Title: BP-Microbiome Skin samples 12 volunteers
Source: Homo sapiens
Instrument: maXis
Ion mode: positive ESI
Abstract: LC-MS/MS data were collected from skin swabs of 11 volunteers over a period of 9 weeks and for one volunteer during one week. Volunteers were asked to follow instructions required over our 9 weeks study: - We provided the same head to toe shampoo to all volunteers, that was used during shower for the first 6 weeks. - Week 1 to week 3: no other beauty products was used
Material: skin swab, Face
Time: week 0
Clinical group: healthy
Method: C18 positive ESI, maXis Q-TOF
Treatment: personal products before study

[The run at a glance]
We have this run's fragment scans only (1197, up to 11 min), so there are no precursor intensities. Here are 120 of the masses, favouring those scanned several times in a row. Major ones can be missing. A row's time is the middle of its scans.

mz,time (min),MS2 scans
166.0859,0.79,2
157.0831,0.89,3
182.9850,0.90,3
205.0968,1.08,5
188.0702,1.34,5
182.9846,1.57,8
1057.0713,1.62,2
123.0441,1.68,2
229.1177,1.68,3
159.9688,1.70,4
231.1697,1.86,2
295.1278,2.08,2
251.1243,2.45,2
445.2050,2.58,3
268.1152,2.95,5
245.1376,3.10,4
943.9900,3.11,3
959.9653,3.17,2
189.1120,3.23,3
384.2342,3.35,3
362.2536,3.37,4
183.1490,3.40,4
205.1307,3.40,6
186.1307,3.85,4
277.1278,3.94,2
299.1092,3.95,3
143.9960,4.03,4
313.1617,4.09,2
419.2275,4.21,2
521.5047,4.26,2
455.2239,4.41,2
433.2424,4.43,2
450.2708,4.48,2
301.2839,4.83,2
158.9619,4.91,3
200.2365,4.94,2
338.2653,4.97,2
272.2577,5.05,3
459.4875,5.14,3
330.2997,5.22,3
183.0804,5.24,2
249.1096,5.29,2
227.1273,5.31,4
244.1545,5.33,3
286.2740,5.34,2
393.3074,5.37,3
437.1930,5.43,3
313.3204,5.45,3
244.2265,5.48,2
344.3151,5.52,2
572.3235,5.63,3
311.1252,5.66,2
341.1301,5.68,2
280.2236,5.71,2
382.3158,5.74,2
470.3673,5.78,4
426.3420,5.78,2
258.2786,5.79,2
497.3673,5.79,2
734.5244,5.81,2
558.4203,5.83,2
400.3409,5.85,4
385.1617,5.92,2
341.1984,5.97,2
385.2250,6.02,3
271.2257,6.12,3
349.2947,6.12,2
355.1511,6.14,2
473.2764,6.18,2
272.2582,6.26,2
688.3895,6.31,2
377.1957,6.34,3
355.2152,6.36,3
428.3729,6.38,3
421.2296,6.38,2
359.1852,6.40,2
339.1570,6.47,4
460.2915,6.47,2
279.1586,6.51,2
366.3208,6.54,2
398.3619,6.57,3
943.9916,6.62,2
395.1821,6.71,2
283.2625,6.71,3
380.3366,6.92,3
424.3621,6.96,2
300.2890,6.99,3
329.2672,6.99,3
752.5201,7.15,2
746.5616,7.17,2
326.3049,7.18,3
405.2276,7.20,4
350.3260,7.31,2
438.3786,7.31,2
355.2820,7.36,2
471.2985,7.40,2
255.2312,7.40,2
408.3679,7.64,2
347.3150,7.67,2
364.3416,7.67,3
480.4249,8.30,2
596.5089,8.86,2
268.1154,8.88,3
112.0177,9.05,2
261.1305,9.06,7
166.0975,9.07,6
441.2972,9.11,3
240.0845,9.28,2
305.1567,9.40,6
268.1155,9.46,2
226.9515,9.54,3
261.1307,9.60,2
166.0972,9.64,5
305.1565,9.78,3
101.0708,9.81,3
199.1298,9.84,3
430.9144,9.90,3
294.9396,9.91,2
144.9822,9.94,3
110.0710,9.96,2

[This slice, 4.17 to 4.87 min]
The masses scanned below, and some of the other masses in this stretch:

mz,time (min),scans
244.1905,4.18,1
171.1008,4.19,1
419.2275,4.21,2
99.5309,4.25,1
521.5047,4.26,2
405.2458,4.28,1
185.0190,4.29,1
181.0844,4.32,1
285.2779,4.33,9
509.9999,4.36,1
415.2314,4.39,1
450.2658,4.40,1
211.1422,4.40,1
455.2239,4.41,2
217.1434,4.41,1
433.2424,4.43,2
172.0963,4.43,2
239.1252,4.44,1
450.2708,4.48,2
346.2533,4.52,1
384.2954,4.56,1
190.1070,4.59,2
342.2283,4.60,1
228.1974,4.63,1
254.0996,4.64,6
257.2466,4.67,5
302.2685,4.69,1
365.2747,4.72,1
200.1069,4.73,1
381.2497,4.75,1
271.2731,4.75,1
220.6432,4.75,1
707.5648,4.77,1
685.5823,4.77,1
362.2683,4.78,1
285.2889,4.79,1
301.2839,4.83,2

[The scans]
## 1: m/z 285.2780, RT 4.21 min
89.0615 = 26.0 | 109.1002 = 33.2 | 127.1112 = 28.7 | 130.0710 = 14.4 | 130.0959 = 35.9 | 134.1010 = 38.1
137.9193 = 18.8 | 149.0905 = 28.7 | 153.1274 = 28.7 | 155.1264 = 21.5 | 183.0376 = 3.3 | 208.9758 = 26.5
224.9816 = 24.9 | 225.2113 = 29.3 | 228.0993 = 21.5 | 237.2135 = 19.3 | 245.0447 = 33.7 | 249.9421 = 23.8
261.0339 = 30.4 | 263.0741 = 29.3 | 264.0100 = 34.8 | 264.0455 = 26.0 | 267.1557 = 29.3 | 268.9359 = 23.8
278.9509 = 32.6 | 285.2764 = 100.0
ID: No confident formula. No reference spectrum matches.

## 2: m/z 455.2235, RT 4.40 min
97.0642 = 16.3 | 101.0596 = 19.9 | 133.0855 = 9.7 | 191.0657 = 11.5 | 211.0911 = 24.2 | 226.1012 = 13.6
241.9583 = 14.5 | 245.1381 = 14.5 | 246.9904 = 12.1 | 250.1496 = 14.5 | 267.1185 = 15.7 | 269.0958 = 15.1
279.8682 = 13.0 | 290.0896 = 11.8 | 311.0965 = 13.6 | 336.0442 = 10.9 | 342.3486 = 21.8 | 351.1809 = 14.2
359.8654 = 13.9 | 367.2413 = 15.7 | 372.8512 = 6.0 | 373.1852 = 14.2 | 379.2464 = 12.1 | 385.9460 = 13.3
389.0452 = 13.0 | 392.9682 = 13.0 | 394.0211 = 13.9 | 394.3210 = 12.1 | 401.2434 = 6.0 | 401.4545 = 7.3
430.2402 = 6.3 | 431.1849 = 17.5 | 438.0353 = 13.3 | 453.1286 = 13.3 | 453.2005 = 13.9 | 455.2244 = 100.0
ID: Best ion formula, uncertain: C21H36NaO9+. This ion alone may not settle the call. Some main peaks are unassigned, so the spectrum may be mixed.

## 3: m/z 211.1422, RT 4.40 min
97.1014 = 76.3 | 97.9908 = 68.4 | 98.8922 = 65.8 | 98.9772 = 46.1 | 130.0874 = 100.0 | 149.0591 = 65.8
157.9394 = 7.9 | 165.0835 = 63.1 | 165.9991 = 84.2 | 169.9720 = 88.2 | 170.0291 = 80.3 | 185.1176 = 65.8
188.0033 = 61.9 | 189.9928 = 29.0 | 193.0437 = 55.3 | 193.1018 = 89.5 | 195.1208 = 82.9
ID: Fragments with one fitting formula: 130.0874 C6H12NO2+, 97.1014 C7H13+. No confident formula. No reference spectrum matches.

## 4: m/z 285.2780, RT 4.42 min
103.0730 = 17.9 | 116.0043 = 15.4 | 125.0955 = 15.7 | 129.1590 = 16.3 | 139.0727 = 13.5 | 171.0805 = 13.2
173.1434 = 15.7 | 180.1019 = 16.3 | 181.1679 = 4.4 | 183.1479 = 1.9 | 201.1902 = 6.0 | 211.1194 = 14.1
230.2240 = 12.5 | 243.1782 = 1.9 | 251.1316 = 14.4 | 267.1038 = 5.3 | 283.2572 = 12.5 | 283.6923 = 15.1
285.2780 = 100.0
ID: Best ion formula, uncertain: C18H37O2+. This scan alone may not settle the call.

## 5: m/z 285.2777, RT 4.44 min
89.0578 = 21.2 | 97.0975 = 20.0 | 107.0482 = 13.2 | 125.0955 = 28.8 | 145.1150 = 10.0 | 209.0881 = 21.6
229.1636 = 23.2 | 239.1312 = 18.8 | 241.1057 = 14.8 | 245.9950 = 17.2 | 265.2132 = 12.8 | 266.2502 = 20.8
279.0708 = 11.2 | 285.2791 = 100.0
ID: Best ion formula, uncertain: C18H37O2+. This scan alone may not settle the call.

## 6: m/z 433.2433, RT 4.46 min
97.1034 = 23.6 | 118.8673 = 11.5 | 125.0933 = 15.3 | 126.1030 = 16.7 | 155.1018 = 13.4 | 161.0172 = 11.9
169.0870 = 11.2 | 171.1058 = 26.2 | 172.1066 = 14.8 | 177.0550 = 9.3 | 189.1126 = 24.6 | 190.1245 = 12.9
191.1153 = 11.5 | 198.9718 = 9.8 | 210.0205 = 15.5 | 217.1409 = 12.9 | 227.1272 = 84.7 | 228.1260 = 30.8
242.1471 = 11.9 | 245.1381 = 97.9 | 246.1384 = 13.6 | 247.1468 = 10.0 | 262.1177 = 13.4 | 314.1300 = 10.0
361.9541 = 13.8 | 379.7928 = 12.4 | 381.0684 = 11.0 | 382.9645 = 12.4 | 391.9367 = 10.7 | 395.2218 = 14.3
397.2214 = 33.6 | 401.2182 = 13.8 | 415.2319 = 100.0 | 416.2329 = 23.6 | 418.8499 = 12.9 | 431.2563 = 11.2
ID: Best ion formula, uncertain: C21H37O9+.
Peak assignments: m/z 169.0870 C9H13O3+; m/z 177.0550 C10H9O3+; m/z 189.1126 C9H17O4+; m/z 227.1272 C12H19O4+; m/z 245.1381 C12H21O5+; m/z 397.2214 C21H33O7+ (2 H2O lost); m/z 401.2182 C20H33O8+ (CH4O lost); m/z 415.2319 C21H35O8+ (H2O lost)

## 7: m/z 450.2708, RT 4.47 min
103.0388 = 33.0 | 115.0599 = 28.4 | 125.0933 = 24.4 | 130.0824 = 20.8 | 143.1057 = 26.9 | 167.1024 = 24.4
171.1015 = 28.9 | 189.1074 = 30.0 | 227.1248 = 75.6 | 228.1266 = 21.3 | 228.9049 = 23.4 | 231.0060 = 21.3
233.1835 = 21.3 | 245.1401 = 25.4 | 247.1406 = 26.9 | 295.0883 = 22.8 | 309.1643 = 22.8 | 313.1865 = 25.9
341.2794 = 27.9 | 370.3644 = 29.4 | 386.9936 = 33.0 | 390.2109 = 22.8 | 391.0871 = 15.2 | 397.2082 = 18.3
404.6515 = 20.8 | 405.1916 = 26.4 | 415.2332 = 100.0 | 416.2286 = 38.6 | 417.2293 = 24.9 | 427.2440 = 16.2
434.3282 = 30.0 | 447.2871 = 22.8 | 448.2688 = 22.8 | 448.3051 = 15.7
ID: Composition C21H40NO9+; not identified further. This scan alone may not settle the call.

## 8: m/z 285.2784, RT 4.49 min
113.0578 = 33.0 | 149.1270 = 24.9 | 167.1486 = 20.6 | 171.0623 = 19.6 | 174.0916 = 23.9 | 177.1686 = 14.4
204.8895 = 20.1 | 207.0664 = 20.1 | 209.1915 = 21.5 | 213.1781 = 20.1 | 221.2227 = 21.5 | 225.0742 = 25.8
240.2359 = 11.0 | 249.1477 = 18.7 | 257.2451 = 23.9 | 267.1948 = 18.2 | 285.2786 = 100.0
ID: Best ion formula, uncertain: C18H37O2+. This scan alone may not settle the call. Some main peaks are unassigned, so the spectrum may be mixed.

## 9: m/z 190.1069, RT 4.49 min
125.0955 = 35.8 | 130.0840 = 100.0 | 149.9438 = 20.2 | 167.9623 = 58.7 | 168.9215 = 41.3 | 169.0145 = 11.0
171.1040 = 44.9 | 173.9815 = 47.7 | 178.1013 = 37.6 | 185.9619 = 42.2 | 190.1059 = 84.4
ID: Best ion formula, uncertain: C8H16NO4+. This scan alone may not settle the call. Some main peaks are unassigned, so the spectrum may be mixed.

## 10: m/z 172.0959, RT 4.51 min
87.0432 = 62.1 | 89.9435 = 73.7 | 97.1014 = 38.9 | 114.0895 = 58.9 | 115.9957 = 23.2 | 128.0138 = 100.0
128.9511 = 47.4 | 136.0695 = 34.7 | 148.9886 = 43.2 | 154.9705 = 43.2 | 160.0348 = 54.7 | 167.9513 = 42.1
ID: Fragments with one fitting formula: 97.1014 C7H13+, 87.0432 C4H7O2+. No confident formula. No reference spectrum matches.

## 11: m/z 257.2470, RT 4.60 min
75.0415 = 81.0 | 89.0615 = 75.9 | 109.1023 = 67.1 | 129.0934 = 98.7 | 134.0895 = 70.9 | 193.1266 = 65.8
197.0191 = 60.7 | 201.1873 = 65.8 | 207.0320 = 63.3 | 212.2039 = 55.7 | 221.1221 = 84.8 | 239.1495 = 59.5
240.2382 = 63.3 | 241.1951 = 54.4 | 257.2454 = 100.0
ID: Best ion formula, uncertain: C16H33O2+. This scan alone may not settle the call. Some main peaks are unassigned, so the spectrum may be mixed.

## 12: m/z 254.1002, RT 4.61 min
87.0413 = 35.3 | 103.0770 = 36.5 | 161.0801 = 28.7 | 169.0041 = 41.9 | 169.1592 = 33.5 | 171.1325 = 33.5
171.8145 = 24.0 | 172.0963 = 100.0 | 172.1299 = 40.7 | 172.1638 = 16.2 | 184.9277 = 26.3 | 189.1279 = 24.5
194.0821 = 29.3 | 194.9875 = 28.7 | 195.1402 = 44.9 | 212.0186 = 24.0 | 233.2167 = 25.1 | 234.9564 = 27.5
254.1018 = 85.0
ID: [M+Na]+ of C10H17NO5; best candidate, uncertain: 2-[acetyl(2-acetyloxyethyl)amino]ethyl acetate, CC(=O)OCCN(CCOC(C)=O)C(C)=O. Some main peaks are unassigned, so the spectrum may be mixed.

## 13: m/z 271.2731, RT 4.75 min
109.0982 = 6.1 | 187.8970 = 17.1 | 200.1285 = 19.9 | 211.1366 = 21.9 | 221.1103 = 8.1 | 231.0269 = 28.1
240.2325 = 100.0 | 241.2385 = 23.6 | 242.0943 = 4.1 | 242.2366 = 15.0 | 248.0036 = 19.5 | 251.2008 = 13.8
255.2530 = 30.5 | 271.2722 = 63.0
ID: Best ion formula, uncertain: C16H35N2O+. This scan alone may not settle the call.

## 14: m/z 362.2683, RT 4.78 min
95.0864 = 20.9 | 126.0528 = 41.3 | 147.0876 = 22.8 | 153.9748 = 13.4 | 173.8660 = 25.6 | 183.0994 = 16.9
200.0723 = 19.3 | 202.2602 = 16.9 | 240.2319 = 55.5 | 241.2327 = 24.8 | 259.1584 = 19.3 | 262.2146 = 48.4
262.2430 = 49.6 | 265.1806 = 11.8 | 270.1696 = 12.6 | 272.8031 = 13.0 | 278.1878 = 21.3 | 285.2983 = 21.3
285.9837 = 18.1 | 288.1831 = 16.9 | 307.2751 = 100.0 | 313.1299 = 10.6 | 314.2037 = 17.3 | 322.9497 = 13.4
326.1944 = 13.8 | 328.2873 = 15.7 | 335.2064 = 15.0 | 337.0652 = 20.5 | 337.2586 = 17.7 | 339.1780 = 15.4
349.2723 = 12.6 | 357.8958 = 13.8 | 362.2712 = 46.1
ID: Best ion formula, uncertain: C22H36NO3+. This scan alone may not settle the call. Some main peaks are unassigned, so the spectrum may be mixed.

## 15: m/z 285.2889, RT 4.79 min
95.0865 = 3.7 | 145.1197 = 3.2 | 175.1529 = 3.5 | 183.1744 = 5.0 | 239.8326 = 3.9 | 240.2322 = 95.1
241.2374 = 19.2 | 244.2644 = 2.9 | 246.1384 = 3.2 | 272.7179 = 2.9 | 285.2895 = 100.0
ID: Best ion formula, uncertain: C17H37N2O+.
Ranked candidates for C17H36N2O [M+H]+: N-[2-(dimethylamino)ethyl]tridecanamide, CCCCCCCCCCCCC(=O)NCCN(C)C, p=0.13; N-[3-(Dimethylamino)propyl]dodecanamide, CCCCCCCCCCCC(=O)NCCCN(C)C, p=0.08; N-[3-(ethylamino)propyl]dodecanamide, CCCCCCCCCCCC(=O)NCCCNCC, p=0.05; something else, p=0.74
Peak assignments: m/z 183.1744 C12H23O+; m/z 240.2322 C15H30NO+ (C2H7N lost); m/z 285.2895 C17H37N2O+ (precursor)

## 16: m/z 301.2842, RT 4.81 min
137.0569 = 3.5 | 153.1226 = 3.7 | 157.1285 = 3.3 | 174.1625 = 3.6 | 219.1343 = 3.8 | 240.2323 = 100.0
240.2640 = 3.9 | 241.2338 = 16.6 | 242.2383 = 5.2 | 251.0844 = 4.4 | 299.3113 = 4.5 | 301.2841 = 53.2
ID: Likely formula C17H36N2O2 ([M+H]+, ion C17H37N2O2+). This scan alone may not settle the call.
Ranked candidates: lauramidopropyl dimethylamine oxide, CCCCCCCCCCCC(=O)NCCC[N+](C)(C)[O-] as [M+H]+, p=0.23; N-[3-(2-aminoethoxy)propyl]dodecanamide, CCCCCCCCCCCC(=O)NCCCOCCN as [M+H]+, p=0.06; 3-(dodecanoylamino)propyl-hydroxy-dimethylazanium, CCCCCCCCCCCC(=O)NCCC[N+](C)(C)O as [M]+, p=0.05; N-[3-(1-hydroxyethylamino)propyl]dodecanamide, CCCCCCCCCCCC(=O)NCCCNC(C)O as [M+H]+, p=0.04; N-[3-(2-hydroxyethylamino)propyl]dodecanamide, CCCCCCCCCCCC(=O)NCCCNCCO as [M+H]+, p=0.04; something else, p=0.58
Peak assignments: m/z 240.2323 C15H30NO+ (C2H7NO lost); m/z 301.2841 C17H37N2O2+ (precursor)

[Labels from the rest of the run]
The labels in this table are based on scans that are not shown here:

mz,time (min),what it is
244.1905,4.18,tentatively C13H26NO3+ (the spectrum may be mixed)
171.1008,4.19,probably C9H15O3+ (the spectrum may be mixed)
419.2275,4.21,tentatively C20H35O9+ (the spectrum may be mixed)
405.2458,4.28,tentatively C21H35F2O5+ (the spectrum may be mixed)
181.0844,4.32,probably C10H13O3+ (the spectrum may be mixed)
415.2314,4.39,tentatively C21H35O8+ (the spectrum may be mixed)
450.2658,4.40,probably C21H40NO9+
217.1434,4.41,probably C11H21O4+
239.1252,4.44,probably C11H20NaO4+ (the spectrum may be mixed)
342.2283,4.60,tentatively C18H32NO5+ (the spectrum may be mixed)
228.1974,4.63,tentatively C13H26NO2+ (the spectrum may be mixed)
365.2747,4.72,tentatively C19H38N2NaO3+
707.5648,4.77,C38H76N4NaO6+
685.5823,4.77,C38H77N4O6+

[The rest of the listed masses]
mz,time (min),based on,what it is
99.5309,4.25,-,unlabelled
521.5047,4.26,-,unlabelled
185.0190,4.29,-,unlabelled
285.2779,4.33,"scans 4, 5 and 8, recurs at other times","tentatively C18H37O2+ (perhaps background, or a peak's tail)"
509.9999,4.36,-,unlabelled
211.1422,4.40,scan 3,unlabelled
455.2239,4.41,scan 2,tentatively C21H36NaO9+ (the spectrum may be mixed)
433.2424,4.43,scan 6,tentatively C21H37O9+
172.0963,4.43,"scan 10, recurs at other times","unlabelled (perhaps background, or a peak's tail)"
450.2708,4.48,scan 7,probably C21H40NO9+
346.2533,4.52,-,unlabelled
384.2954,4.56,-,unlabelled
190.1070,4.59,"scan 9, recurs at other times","tentatively C8H16NO4+ (the spectrum may be mixed) (perhaps background, or a peak's tail)"
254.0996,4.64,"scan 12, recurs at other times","tentatively 2-[acetyl(2-acetyloxyethyl)amino]ethyl acetate, C10H17NO5 [M+Na]+ (the spectrum may be mixed), usually a lab contaminant (perhaps background, or a peak's tail)"
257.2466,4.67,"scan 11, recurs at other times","tentatively C16H33O2+ (the spectrum may be mixed) (perhaps background, or a peak's tail)"
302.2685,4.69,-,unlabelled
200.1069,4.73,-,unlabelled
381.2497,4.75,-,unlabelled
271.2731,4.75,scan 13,tentatively C16H35N2O+
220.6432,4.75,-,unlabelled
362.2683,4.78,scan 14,tentatively C22H36NO3+ (the spectrum may be mixed)
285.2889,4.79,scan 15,tentatively C17H37N2O+
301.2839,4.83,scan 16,probably C17H36N2O2 [M+H]+